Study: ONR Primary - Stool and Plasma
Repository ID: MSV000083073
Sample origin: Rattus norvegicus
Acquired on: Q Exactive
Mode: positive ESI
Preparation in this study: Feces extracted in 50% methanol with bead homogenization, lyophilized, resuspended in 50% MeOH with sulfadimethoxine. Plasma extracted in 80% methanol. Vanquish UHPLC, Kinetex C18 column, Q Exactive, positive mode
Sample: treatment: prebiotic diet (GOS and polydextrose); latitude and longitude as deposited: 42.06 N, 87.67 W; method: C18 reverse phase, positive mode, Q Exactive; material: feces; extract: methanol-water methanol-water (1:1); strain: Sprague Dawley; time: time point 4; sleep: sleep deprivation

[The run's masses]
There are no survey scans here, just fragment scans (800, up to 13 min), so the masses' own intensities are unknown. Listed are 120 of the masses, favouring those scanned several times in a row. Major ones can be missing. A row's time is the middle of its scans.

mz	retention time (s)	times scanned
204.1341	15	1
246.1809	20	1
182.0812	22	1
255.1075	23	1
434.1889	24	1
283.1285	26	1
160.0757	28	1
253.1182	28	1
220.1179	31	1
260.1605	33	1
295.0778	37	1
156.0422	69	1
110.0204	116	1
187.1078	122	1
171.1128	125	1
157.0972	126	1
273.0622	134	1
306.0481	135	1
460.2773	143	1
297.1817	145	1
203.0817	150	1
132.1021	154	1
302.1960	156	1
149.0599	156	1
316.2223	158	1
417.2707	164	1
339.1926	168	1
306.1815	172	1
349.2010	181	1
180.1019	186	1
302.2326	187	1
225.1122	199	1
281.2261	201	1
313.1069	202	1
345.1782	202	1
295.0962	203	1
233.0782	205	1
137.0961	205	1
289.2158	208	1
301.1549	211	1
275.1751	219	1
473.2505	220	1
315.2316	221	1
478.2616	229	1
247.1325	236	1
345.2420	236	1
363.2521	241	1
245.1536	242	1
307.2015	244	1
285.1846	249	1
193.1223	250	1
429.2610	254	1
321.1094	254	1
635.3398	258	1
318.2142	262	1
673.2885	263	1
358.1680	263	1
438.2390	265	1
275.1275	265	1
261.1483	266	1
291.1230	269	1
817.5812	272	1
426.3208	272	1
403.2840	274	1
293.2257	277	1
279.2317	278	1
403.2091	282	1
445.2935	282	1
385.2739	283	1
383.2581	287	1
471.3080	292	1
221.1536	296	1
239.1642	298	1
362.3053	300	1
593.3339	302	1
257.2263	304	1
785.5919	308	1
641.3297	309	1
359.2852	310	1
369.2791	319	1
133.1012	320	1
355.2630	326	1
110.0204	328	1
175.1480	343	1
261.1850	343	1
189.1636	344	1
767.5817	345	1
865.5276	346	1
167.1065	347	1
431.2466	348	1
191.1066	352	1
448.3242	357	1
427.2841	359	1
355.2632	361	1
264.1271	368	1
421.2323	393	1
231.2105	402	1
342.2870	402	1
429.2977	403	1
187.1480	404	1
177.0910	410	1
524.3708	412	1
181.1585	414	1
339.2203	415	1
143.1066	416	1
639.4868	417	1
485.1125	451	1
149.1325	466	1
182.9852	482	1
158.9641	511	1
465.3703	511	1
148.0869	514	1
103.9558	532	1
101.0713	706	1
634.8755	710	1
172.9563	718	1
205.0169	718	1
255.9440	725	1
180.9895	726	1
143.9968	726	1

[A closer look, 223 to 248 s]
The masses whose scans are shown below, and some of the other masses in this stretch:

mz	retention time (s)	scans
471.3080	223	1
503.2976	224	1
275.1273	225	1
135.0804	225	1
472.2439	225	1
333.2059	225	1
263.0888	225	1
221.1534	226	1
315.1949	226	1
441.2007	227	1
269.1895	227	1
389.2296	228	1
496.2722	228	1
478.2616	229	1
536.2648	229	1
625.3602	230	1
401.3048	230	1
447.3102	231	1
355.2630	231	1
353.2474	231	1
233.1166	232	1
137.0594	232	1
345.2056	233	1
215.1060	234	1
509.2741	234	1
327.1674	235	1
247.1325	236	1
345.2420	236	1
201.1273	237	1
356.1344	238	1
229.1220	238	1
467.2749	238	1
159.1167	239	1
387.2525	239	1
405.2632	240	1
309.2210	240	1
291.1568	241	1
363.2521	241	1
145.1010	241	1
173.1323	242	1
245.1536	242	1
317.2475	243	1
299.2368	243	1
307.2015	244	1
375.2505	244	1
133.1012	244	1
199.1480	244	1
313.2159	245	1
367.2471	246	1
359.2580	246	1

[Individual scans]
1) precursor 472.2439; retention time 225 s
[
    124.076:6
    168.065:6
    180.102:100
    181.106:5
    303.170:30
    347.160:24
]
Candidate ion formulas, none certain: C25H34N3O6+, score 0.52. If right, neutral C25H33N3O6, [M+H]+. Assuming C25H34N3O6+: fragment formulas: 347.160 C18H23N2O5+, 303.170 C17H23N2O3+, 180.102 C10H14NO2+, 168.065 C8H10NO3+, 124.076 C7H10NO+. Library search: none.

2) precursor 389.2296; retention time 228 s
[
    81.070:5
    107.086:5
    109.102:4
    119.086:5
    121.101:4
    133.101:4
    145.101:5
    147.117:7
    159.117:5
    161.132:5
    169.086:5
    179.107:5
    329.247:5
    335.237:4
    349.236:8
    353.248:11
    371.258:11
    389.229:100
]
Tentative composition C21H34NaO5+. A better scan would help confirm this. (p = 0.83).
Peak assignments: 389.229 C21H34NaO5+ precursor | 179.107 C11H15O2+ | 169.086 C9H13O3+ | 161.132 C12H17+ | 159.117 C12H15+ | 147.117 C11H15+ | 145.101 C11H13+ | 133.101 C10H13+ | 121.101 C9H13+ | 119.086 C9H11+ | 109.102 C8H13+ | 107.086 C8H11+ | 81.070 C6H9+

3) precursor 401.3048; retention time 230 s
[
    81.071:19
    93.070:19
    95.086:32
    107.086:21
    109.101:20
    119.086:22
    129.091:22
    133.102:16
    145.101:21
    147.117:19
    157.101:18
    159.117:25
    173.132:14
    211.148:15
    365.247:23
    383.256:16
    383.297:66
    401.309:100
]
Fragments with one fitting formula: 173.132 C13H17+, 159.117 C12H15+, 157.101 C12H13+, 147.117 C11H15+, 145.101 C11H13+, 133.102 C10H13+, 129.091 C7H13O2+, 119.086 C9H11+, 109.101 C8H13+, 107.086 C8H11+, 95.086 C7H11+, 93.070 C7H9+, 81.071 C6H9+. No formula scored well. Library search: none.

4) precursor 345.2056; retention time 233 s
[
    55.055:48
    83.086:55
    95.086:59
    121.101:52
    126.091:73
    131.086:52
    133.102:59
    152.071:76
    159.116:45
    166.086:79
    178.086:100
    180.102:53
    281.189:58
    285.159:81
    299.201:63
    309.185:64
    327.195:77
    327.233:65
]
The ion is C21H29O4+. A better scan would help confirm this. (p = 0.97).
Peak assignments: 309.185 C21H25O2+ (loss of 2 H2O) | 299.201 C20H27O2+ (loss of CH2O2) | 159.116 C12H15+ (loss of C9H14O4) | 133.102 C10H13+ | 131.086 C10H11+ | 121.101 C9H13+ | 95.086 C7H11+ | 83.086 C6H11+ | 55.055 C4H7+

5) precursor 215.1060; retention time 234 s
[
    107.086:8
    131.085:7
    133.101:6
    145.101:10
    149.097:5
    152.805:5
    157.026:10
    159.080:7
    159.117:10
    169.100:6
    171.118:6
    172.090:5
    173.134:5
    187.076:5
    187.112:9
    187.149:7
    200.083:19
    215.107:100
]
Tentative composition C14H15O2+. (p = 0.90).
Peak assignments: 215.107 C14H15O2+ precursor | 200.083 C13H12O2+• | 187.112 C13H15O+ (loss of CO) | 187.076 C12H11O2+ (loss of C2H4) | 171.118 C13H15+ (loss of CO2) | 159.117 C12H15+ (loss of C2O2) | 149.097 C10H13O+ (loss of C4H2O) | 145.101 C11H13+ (loss of C3H2O2) | 133.101 C10H13+ (loss of C4H2O2) | 131.085 C10H11+ (loss of C4H4O2) | 107.086 C8H11+ (loss of C6H4O2)

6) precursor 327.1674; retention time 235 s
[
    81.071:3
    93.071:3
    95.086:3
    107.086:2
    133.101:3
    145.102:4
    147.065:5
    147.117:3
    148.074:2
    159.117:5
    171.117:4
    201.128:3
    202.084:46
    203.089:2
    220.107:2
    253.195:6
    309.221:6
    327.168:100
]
Tentative composition C17H24N2NaO3+. A better scan would help confirm this. (p = 0.79).
Peak assignments: 327.168 C17H24N2NaO3+ precursor | 202.084 C10H13NNaO2+ (loss of C7H11NO) | 201.128 C14H17O+ (loss of C3H7N2NaO2) | 171.117 C13H15+ (loss of C4H9N2NaO3) | 159.117 C12H15+ (loss of C5H9N2NaO3) | 148.074 C7H11NNaO+ (loss of C10H13NO2) | 147.117 C11H15+ (loss of C6H9N2NaO3) | 145.102 C11H13+ (loss of C6H11N2NaO3) | 133.101 C10H13+ (loss of C7H11N2NaO3) | 107.086 C8H11+ | 95.086 C7H11+ | 93.071 C7H9+ | 81.071 C6H9+

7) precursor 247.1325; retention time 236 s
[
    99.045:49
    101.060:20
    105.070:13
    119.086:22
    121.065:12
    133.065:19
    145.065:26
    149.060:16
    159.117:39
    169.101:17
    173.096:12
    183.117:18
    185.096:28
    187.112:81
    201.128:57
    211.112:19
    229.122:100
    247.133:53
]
The ion is C15H19O3+. (p = 1.00).
Peak assignments: 247.133 C15H19O3+ precursor | 229.122 C15H17O2+ (loss of H2O) | 211.112 C15H15O+ (loss of 2 H2O) | 201.128 C14H17O+ (loss of CH2O2) | 187.112 C13H15O+ (loss of C2H4O2) | 185.096 C13H13O+ (loss of C2H6O2) | 183.117 C14H15+ (loss of CH2O2 + H2O) | 173.096 C12H13O+ (loss of C3H6O2) | 169.101 C13H13+ (loss of C2H6O3) | 159.117 C12H15+ (loss of C3H4O3) | 149.060 C9H9O2+ (loss of C6H10O) | 145.065 C10H9O+ (loss of C5H10O2) | 133.065 C9H9O+ (loss of C6H10O2) | 121.065 C8H9O+ (loss of C7H10O2) | 119.086 C9H11+ (loss of C6H8O3) | 105.070 C8H9+ (loss of C7H10O3) | 101.060 C5H9O2+ (loss of C10H10O) | 99.045 C5H7O2+ (loss of C10H12O)

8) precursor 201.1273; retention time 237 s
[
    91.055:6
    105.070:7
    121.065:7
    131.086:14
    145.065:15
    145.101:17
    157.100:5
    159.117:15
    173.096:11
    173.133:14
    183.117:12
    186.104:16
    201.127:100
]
The ion is C14H17O+. (p = 1.00).
Peak assignments: 201.127 C14H17O+ precursor | 186.104 C13H14O+• | 183.117 C14H15+ (loss of H2O) | 173.133 C13H17+ (loss of CO) | 173.096 C12H13O+ (loss of C2H4) | 159.117 C12H15+ (loss of C2H2O) | 145.101 C11H13+ (loss of C3H4O) | 145.065 C10H9O+ (loss of C4H8) | 131.086 C10H11+ (loss of C4H6O) | 121.065 C8H9O+ (loss of C6H8) | 105.070 C8H9+ (loss of C6H8O) | 91.055 C7H7+ (loss of C7H10O)

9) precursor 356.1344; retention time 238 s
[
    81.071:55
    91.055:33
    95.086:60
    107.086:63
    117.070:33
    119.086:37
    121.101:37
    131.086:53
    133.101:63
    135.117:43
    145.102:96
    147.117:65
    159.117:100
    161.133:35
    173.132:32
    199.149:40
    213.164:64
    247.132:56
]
Fragments with one fitting formula: 147.117 C11H15+, 145.102 C11H13+, 135.117 C10H15+, 133.101 C10H13+, 131.086 C10H11+, 121.101 C9H13+, 119.086 C9H11+, 117.070 C9H9+, 107.086 C8H11+, 95.086 C7H11+, 91.055 C7H7+, 81.071 C6H9+. Candidate ion formulas, none certain: C16H21F2N3O2P+, score 0.60; C16H22NO8+, score 0.32; C17H26NO3S2+, score 0.08. If right, neutral C16H20F2N3O2P, [M+H]+. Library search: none.

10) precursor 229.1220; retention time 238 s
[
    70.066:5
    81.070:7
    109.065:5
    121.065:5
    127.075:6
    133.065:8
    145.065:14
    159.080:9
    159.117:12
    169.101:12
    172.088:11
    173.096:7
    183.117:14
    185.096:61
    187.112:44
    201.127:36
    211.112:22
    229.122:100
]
The ion is C15H17O2+. (p = 1.00).
Peak assignments: 229.122 C15H17O2+ precursor | 211.112 C15H15O+ (loss of H2O) | 201.127 C14H17O+ (loss of CO) | 187.112 C13H15O+ (loss of C2H2O) | 185.096 C13H13O+ (loss of C2H4O) | 183.117 C14H15+ (loss of CH2O2) | 173.096 C12H13O+ (loss of C3H4O) | 172.088 C12H12O+• | 169.101 C13H13+ (loss of C2H4O2) | 159.117 C12H15+ (loss of C3H2O2) | 159.080 C11H11O+ (loss of C4H6O) | 145.065 C10H9O+ (loss of C5H8O) | 133.065 C9H9O+ (loss of C6H8O) | 127.075 C7H11O2+ (loss of C8H6) | 121.065 C8H9O+ (loss of C7H8O) | 109.065 C7H9O+ (loss of C8H8O) | 81.070 C6H9+ (loss of C9H8O2)

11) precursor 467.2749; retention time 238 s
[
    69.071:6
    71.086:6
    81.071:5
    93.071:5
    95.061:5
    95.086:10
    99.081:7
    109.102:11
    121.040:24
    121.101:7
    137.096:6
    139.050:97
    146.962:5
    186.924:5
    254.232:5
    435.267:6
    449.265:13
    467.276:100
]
Tentative composition C24H39N2O7+. A better scan would help confirm this. (p = 0.75).
Peak assignments: 467.276 C24H39N2O7+ precursor | 449.265 C24H37N2O6+ (loss of H2O) | 139.050 C6H7N2O2+ | 137.096 C9H13O+ | 121.101 C9H13+ | 121.040 C6H5N2O+ | 109.102 C8H13+ | 99.081 C6H11O+ | 95.086 C7H11+ | 95.061 C5H7N2+ | 93.071 C7H9+ | 81.071 C6H9+ | 71.086 C5H11+ | 69.071 C5H9+

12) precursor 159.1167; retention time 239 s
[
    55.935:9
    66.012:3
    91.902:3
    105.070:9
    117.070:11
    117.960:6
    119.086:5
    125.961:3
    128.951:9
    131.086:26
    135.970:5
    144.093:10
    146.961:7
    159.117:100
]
The ion is C12H15+. (p = 1.00).
Structure candidates for C12H16O [M+H-H2O]+, most likely first: 4,6-dimethyl-1,2,3,4-tetrahydronaphthalen-1-ol, Cc1ccc2c(c1)C(C)CCC2O, p=9% | 1,6-dimethyl-3,4-dihydro-2H-naphthalen-1-ol, Cc1ccc2c(c1)CCCC2(C)O, p=9% | 4,5-dimethyl-1,2,3,4-tetrahydronaphthalen-1-ol, Cc1cccc2c1C(C)CCC2O, p=5% | 2,2,5-trimethyl-1,3-dihydroinden-1-ol, Cc1ccc2c(c1)CC(C)(C)C2O, p=3% | none of these, p=74%
Peak assignments: 159.117 C12H15+ precursor | 144.093 C11H12+• | 131.086 C10H11+ (loss of C2H4) | 119.086 C9H11+ (loss of C3H4) | 117.070 C9H9+ (loss of C3H6) | 105.070 C8H9+ (loss of C4H6)

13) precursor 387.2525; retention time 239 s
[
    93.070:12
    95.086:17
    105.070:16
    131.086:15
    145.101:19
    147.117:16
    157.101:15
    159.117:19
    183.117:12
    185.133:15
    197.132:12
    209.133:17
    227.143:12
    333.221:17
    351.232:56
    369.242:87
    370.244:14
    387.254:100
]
The ion is C24H35O4+. (p = 0.99). Class: Steroids and steroid derivatives.
Structure candidates, most likely first: 1,7-Dioxo-5beta-chol-2-en-24-oic acid, CC(CCC(=O)O)C1CCC2C3C(=O)CC4CC=CC(=O)C4(C)C3CCC12C as [M+H]+, p=6% | CC(CCC(=O)O)C1CCC2C3C(=O)C(O)C4CC(=O)CCC4(C)C3CCC12C as [M+H-H2O]+, p=6% | 3,12-Dioxo-5beta-chol-6-en-24-oic Acid, CC(CCC(=O)O)C1CCC2C3C=CC4CC(=O)CCC4(C)C3CC(=O)C12C as [M+H]+, p=5% | 3alpha-Hydroxy-1,7-dioxo-5beta-cholan-24-oic Acid, CC(CCC(=O)O)C1CCC2C3C(=O)CC4CC(O)CC(=O)C4(C)C3CCC12C as [M+H-H2O]+, p=3% | CC(CCC(=O)O)C1CCC2C3C(=O)C(O)C4CC(O)CCC4(C)C3CC(O)C12C as [M+H-2H2O]+, p=3% | none of these, p=77%
Peak assignments: 387.254 C24H35O4+ precursor | 351.232 C24H31O2+ (loss of 2 H2O) | 333.221 C24H29O+ (loss of 3 H2O) | 227.143 C16H19O+ (loss of C8H16O3) | 209.133 C16H17+ (loss of C8H18O4) | 197.132 C15H17+ (loss of C9H18O4) | 185.133 C14H17+ | 183.117 C14H15+ | 159.117 C12H15+ | 157.101 C12H13+ | 147.117 C11H15+ | 145.101 C11H13+ | 131.086 C10H11+ | 105.070 C8H9+ | 95.086 C7H11+ | 93.070 C7H9+

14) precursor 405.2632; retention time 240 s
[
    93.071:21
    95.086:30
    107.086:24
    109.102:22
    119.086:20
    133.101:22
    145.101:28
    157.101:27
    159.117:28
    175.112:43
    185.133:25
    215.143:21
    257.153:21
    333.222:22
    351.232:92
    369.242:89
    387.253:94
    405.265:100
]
Likely formula C24H36O5 ([M+H]+, ion C24H37O5+). (p = 0.82). Class: Steroids and steroid derivatives.
Structure candidates for C24H36O5 [M+H]+, most likely first: 12alpha-hydroxy-3,7-diketocholanic acid, CC(CCC(=O)O)C1CCC2C3C(=O)CC4CC(=O)CCC4(C)C3CC(O)C12C, p=15% | 3alpha,12alpha-Dihydroxy-6-oxo-5beta-chol-7-en-24-oic Acid, CC(CCC(=O)O)C1CCC2C3=CC(=O)C4CC(O)CCC4(C)C3CC(O)C21C, p=9% | 6,7-diketolithocholic acid, CC(CCC(=O)O)C1CCC2C3C(=O)C(=O)C4CC(O)CCC4(C)C3CCC12C, p=4% | 3alpha-Hydroxy-1,7-dioxo-5beta-cholan-24-oic Acid, CC(CCC(=O)O)C1CCC2C3C(=O)CC4CC(O)CC(=O)C4(C)C3CCC12C, p=4% | 2beta,3beta-Dihydroxy-6-oxo-5alpha-chol-7-en-24-oic acid, CC(CCC(=O)O)C1CCC2C3=CC(=O)C4CC(O)C(O)CC4(C)C3CCC21C, p=3% | none of these, p=65%
Peak assignments: 405.265 C24H37O5+ precursor | 387.253 C24H35O4+ (loss of H2O) | 351.232 C24H31O2+ (loss of 3 H2O) | 333.222 C24H29O+ | 215.143 C15H19O+ (loss of C9H18O4) | 185.133 C14H17+ | 175.112 C12H15O+ | 159.117 C12H15+ | 157.101 C12H13+ | 145.101 C11H13+ | 133.101 C10H13+ | 119.086 C9H11+ | 109.102 C8H13+ | 107.086 C8H11+ | 95.086 C7H11+ | 93.071 C7H9+

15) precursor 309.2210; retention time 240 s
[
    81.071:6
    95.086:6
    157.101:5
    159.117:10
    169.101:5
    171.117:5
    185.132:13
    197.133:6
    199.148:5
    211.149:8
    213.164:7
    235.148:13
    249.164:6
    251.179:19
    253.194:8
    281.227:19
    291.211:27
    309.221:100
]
The ion is C22H29O+. (p = 0.97).
Peak assignments: 309.221 C22H29O+ precursor | 291.211 C22H27+ (loss of H2O) | 281.227 C21H29+ (loss of CO) | 251.179 C19H23+ (loss of C3H6O) | 249.164 C19H21+ (loss of C3H8O) | 235.148 C18H19+ (loss of C4H10O) | 213.164 C16H21+ (loss of C6H8O) | 211.149 C16H19+ (loss of C6H10O) | 199.148 C15H19+ (loss of C7H10O) | 197.133 C15H17+ (loss of C7H12O) | 185.132 C14H17+ (loss of C8H12O) | 171.117 C13H15+ (loss of C9H14O) | 169.101 C13H13+ (loss of C9H16O) | 159.117 C12H15+ (loss of C10H14O) | 157.101 C12H13+ (loss of C10H16O) | 95.086 C7H11+ | 81.071 C6H9+

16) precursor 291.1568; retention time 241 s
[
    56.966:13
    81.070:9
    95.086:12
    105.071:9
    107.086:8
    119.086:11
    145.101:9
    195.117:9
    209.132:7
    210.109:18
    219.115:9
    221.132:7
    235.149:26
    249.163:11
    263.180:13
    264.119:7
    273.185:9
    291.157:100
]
Tentative composition C15H24NaO4+. A better scan would help confirm this.

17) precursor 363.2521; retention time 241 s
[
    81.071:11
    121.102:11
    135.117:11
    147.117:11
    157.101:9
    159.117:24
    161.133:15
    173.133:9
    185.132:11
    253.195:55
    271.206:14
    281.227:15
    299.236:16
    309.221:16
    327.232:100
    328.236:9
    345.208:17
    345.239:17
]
Likely formula C22H34O4 ([M+H]+, ion C22H35O4+). (p = 0.83). Class: Steroids and steroid derivatives.
Structure candidates, most likely first: Dinorhyocholic acid, CC(C(=O)O)C1CCC2C3C(O)C(O)C4CC(O)CCC4(C)C3CCC12C as [M+H-H2O]+, p=12% | CC1C(=O)OC2CC3C4CCC5CC(O)C(O)CC5(C)C4CCC3(C)C21 as [M+H]+, p=9% | CC(C(=O)O)C1CCC2C3CCC4CC(O)CCC4(C)C3C(=O)CC12C as [M+H]+, p=8% | Dinoravicholic acid, CC(C(=O)O)C1C(O)CC2C3C(O)CC4CC(O)CCC4(C)C3CCC21C as [M+H-H2O]+, p=7% | none of these, p=64%
Peak assignments: 327.232 C22H31O2+ (loss of 2 H2O) | 281.227 C21H29+ | 271.206 C19H27O+ (loss of C3H8O3) | 253.195 C19H25+ | 185.132 C14H17+ (loss of C8H18O4) | 173.133 C13H17+ (loss of C9H18O4) | 161.133 C12H17+ | 159.117 C12H15+ | 157.101 C12H13+ | 147.117 C11H15+ | 135.117 C10H15+ | 121.102 C9H13+ | 81.071 C6H9+

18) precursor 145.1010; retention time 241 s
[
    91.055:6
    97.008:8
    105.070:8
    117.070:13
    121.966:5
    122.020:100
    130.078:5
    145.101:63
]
The ion is C11H13+. Much of the strong signal is not assigned to this ion.

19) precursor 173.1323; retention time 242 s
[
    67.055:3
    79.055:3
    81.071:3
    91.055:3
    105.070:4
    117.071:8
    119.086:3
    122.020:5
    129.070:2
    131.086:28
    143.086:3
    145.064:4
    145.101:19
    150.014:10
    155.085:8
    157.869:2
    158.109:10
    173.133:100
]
The ion is C13H17+. (p = 1.00).
Structure candidates, most likely first: 4,6,7-trimethyl-1,2,3,4-tetrahydronaphthalen-1-ol, Cc1cc2c(cc1C)C(O)CCC2C as [M+H-H2O]+, p=10% | 2,2,4,7-tetramethyl-1,3-dihydroinden-1-ol, Cc1ccc(C)c2c1CC(C)(C)C2O as [M+H-H2O]+, p=4% | 1,1,6-Trimethyl-1,2-dihydronaphthalene, Cc1ccc2c(c1)C=CCC2(C)C as [M+H]+, p=3% | none of these, p=83%
Peak assignments: 173.133 C13H17+ precursor | 158.109 C12H14+• | 145.101 C11H13+ (loss of C2H4) | 143.086 C11H11+ (loss of C2H6) | 131.086 C10H11+ (loss of C3H6) | 129.070 C10H9+ (loss of C3H8) | 119.086 C9H11+ (loss of C4H6) | 117.071 C9H9+ (loss of C4H8) | 105.070 C8H9+ (loss of C5H8) | 91.055 C7H7+ (loss of C6H10) | 81.071 C6H9+ (loss of C7H8) | 79.055 C6H7+ (loss of C7H10) | 67.055 C5H7+ (loss of C8H10)

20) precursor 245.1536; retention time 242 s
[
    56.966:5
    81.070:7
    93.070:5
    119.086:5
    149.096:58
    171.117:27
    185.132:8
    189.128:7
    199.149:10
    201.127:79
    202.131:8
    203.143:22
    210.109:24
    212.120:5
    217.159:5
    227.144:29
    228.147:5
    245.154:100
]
The ion is C16H21O2+. (p = 1.00).
Peak assignments: 245.154 C16H21O2+ precursor | 227.144 C16H19O+ (loss of H2O) | 217.159 C15H21O+ (loss of CO) | 203.143 C14H19O+ (loss of C2H2O) | 201.127 C14H17O+ (loss of C2H4O) | 199.149 C15H19+ (loss of CH2O2) | 189.128 C13H17O+ (loss of C3H4O) | 185.132 C14H17+ (loss of C2H4O2) | 171.117 C13H15+ (loss of C3H6O2) | 149.096 C10H13O+ (loss of C6H8O) | 119.086 C9H11+ (loss of C7H10O2) | 93.070 C7H9+ (loss of C9H12O2) | 81.070 C6H9+ (loss of C10H12O2)

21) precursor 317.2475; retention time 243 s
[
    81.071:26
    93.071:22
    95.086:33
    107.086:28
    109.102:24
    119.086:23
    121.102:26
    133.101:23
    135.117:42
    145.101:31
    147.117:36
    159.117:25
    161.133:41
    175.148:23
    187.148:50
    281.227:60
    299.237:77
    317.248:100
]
Likely formula C21H32O2 ([M+H]+, ion C21H33O2+). (p = 0.82). Class: Steroids and steroid derivatives.
Structure candidates, most likely first: CC(=O)C1=CCC2C3CCC4CC(O)CCC4(C)C3CCC12C as [M+H]+, p=23% | CC(=O)C1(O)CCC2C3CCC4CC(O)CCC4(C)C3CCC21C as [M+H-H2O]+, p=5% | 3alpha,12alpha-Dihydroxy-5beta-pregnan-20-one, CC(=O)C1CCC2C3CCC4CC(O)CCC4(C)C3CC(O)C12C as [M+H-H2O]+, p=3% | none of these, p=69%
Peak assignments: 317.248 C21H33O2+ precursor | 299.237 C21H31O+ (loss of H2O) | 281.227 C21H29+ (loss of 2 H2O) | 187.148 C14H19+ (loss of C7H14O2) | 175.148 C13H19+ (loss of C8H14O2) | 161.133 C12H17+ (loss of C9H16O2) | 159.117 C12H15+ (loss of C9H18O2) | 147.117 C11H15+ (loss of C10H18O2) | 145.101 C11H13+ (loss of C10H20O2) | 135.117 C10H15+ (loss of C11H18O2) | 133.101 C10H13+ (loss of C11H20O2) | 121.102 C9H13+ (loss of C12H20O2) | 119.086 C9H11+ (loss of C12H22O2) | 109.102 C8H13+ | 107.086 C8H11+ | 95.086 C7H11+ | 93.071 C7H9+ | 81.071 C6H9+

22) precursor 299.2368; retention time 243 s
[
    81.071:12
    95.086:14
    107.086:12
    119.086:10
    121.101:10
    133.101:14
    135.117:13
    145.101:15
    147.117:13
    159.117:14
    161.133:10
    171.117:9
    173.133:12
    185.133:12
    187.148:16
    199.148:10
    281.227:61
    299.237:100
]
Elutes with scan 21, and the two masses fit one molecule, C21H32O2, as [M+H]+ there and [M+H-H2O]+ here. So this ion is probably C21H31O+.
Peak assignments: 299.237 C21H31O+ precursor | 281.227 C21H29+ (loss of H2O) | 199.148 C15H19+ (loss of C6H12O) | 187.148 C14H19+ (loss of C7H12O) | 185.133 C14H17+ (loss of C7H14O) | 173.133 C13H17+ (loss of C8H14O) | 171.117 C13H15+ (loss of C8H16O) | 161.133 C12H17+ (loss of C9H14O) | 159.117 C12H15+ (loss of C9H16O) | 147.117 C11H15+ (loss of C10H16O) | 145.101 C11H13+ (loss of C10H18O) | 135.117 C10H15+ (loss of C11H16O) | 133.101 C10H13+ (loss of C11H18O) | 121.101 C9H13+ (loss of C12H18O) | 119.086 C9H11+ (loss of C12H20O) | 107.086 C8H11+ (loss of C13H20O) | 95.086 C7H11+ | 81.071 C6H9+

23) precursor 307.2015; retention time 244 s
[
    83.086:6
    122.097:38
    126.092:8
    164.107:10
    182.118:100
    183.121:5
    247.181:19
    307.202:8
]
Tentative composition C17H27N2O3+. (p = 0.51).
Peak assignments: 307.202 C17H27N2O3+ precursor | 247.181 C15H23N2O+ (loss of C2H4O2) | 182.118 C10H16NO2+ (loss of C7H11NO) | 164.107 C10H14NO+ (loss of C7H13NO2) | 126.092 C7H12NO+ (loss of C10H15NO2) | 122.097 C8H12N+ (loss of C9H15NO3) | 83.086 C6H11+

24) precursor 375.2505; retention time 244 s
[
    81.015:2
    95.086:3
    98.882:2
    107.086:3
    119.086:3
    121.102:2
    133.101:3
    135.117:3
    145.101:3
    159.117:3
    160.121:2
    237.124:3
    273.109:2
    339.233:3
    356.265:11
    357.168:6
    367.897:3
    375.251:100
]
Fragments with one fitting formula: 159.117 C12H15+, 145.101 C11H13+, 135.117 C10H15+, 133.101 C10H13+, 121.102 C9H13+, 119.086 C9H11+, 107.086 C8H11+, 95.086 C7H11+. No formula scored well. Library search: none.

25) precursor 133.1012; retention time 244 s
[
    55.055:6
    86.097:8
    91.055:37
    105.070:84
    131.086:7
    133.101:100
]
Neutral losses: C2H4 to 105.070, C3H6 to 91.055. Fragments with one fitting formula: 131.086 C10H11+, 105.070 C8H9+, 91.055 C7H7+. No formula scored well. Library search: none.

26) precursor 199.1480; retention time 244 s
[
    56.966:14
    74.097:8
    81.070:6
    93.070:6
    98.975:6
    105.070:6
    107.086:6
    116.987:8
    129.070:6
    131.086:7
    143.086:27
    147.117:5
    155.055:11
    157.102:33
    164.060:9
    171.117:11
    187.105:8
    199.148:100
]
The ion is C15H19+. May be an in-source fragment. (p = 1.00).
Peak assignments: 199.148 C15H19+ precursor | 171.117 C13H15+ (loss of C2H4) | 157.102 C12H13+ (loss of C3H6) | 147.117 C11H15+ (loss of C4H4) | 143.086 C11H11+ (loss of C4H8) | 131.086 C10H11+ (loss of C5H8) | 129.070 C10H9+ (loss of C5H10) | 107.086 C8H11+ (loss of C7H8) | 105.070 C8H9+ (loss of C7H10) | 93.070 C7H9+ (loss of C8H10) | 81.070 C6H9+ (loss of C9H10)

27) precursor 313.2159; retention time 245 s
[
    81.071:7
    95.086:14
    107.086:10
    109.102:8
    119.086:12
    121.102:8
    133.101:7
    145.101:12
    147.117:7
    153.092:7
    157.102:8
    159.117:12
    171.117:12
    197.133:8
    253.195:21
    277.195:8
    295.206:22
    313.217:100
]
The ion is C21H29O2+. (p = 1.00).
Peak assignments: 313.217 C21H29O2+ precursor | 295.206 C21H27O+ (loss of H2O) | 277.195 C21H25+ (loss of 2 H2O) | 253.195 C19H25+ (loss of C2H4O2) | 197.133 C15H17+ (loss of C6H12O2) | 171.117 C13H15+ (loss of C8H14O2) | 159.117 C12H15+ (loss of C9H14O2) | 157.102 C12H13+ (loss of C9H16O2) | 153.092 C9H13O2+ (loss of C12H16) | 147.117 C11H15+ (loss of C10H14O2) | 145.101 C11H13+ (loss of C10H16O2) | 133.101 C10H13+ (loss of C11H16O2) | 121.102 C9H13+ (loss of C12H16O2) | 119.086 C9H11+ (loss of C12H18O2) | 109.102 C8H13+ | 107.086 C8H11+ | 95.086 C7H11+ | 81.071 C6H9+

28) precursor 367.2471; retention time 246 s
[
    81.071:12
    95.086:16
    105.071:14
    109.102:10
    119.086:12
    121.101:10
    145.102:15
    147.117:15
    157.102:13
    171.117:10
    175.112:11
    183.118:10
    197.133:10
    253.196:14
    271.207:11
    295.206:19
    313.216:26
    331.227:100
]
Likely formula C21H34O5 ([M+H]+, ion C21H35O5+). (p = 0.95). Class: Steroids and steroid derivatives.
Structure candidates for C21H34O5 [M+H]+, most likely first: Cortolone, CC12CCC(O)CC1CCC1C2C(=O)CC2(C)C1CCC2(O)C(O)CO, p=19% | CC12CC(=O)C3C(CCC4C(O)C(O)CCC43C)C1CCC2C(O)CO (in silico), p=3% | none of these, p=78%
Peak assignments: 331.227 C21H31O3+ (loss of 2 H2O) | 313.216 C21H29O2+ (loss of 3 H2O) | 295.206 C21H27O+ | 271.207 C19H27O+ | 253.196 C19H25+ | 197.133 C15H17+ | 183.118 C14H15+ | 175.112 C12H15O+ (loss of C9H20O4) | 171.117 C13H15+ | 157.102 C12H13+ | 147.117 C11H15+ | 145.102 C11H13+ | 121.101 C9H13+ | 119.086 C9H11+ | 109.102 C8H13+ | 105.071 C8H9+ | 95.086 C7H11+ | 81.071 C6H9+

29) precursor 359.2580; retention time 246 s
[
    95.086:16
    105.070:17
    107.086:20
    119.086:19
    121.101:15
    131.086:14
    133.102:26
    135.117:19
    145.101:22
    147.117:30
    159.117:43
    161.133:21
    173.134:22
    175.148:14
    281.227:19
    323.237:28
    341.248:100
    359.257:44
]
The ion is C23H35O3+. (p = 1.00).
Peak assignments: 359.257 C23H35O3+ precursor | 341.248 C23H33O2+ (loss of H2O) | 323.237 C23H31O+ (loss of 2 H2O) | 281.227 C21H29+ (loss of C2H6O3) | 175.148 C13H19+ (loss of C10H16O3) | 173.134 C13H17+ (loss of C10H18O3) | 161.133 C12H17+ (loss of C11H18O3) | 159.117 C12H15+ | 147.117 C11H15+ | 145.101 C11H13+ | 135.117 C10H15+ | 133.102 C10H13+ | 131.086 C10H11+ | 121.101 C9H13+ | 119.086 C9H11+ | 107.086 C8H11+ | 105.070 C8H9+ | 95.086 C7H11+

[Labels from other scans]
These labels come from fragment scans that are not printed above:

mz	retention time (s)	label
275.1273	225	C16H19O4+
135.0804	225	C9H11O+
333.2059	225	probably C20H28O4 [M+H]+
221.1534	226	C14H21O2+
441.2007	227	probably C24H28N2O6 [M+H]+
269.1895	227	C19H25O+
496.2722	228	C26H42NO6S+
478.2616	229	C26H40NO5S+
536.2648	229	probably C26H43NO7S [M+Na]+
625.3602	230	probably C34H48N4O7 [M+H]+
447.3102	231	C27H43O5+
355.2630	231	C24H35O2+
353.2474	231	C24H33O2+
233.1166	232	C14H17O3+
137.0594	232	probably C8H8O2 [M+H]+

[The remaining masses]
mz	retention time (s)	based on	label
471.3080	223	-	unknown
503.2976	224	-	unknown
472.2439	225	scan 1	unknown
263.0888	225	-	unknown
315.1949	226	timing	probably [M+H-H2O]+ of the molecule that gives 333.2059 (C20H28O4)
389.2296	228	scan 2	tentatively C21H34NaO5+
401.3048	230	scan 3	unknown
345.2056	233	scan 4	probably C21H29O4+
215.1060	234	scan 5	tentatively C14H15O2+
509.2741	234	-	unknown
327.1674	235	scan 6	tentatively C17H24N2NaO3+
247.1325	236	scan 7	C15H19O3+
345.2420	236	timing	probably [M+H-H2O]+ of the molecule that gives 363.2521 (C22H34O4)
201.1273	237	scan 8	C14H17O+
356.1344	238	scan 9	unknown
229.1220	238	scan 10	C15H17O2+
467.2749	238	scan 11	tentatively C24H39N2O7+
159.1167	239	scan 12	C12H15+
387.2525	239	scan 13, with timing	probably [M+H-H2O]+ of the molecule that gives 405.2632 (C24H36O5)
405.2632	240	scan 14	probably C24H36O5 [M+H]+
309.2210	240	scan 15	C22H29O+
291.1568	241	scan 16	tentatively C15H24NaO4+
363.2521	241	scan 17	probably C22H34O4 [M+H]+
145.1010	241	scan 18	probably C11H13+ (the spectrum may be mixed)
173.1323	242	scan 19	C13H17+
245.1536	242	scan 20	C16H21O2+
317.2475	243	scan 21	probably C21H32O2 [M+H]+
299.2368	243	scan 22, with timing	probably [M+H-H2O]+ of the molecule that gives 317.2475 (C21H32O2)
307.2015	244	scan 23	tentatively C17H27N2O3+
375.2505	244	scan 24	unknown
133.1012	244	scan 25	unknown
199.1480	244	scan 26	C15H19+
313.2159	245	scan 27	C21H29O2+
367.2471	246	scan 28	probably C21H34O5 [M+H]+
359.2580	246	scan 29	C23H35O3+

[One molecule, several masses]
- At 225 s, 2 masses probably come from one molecule, C20H28O4: 333.2059 [M+H]+ and 315.1949 [M+H-H2O]+.
- At 240 s, 2 masses probably come from one molecule, C24H36O5: 405.2632 [M+H]+ and 387.2525 [M+H-H2O]+.
- At 241 s, 2 masses probably come from one molecule, C22H34O4: 363.2521 [M+H]+ and 345.2420 [M+H-H2O]+.
- At 243 s, 2 masses probably come from one molecule, C21H32O2: 317.2475 [M+H]+ and 299.2368 [M+H-H2O]+.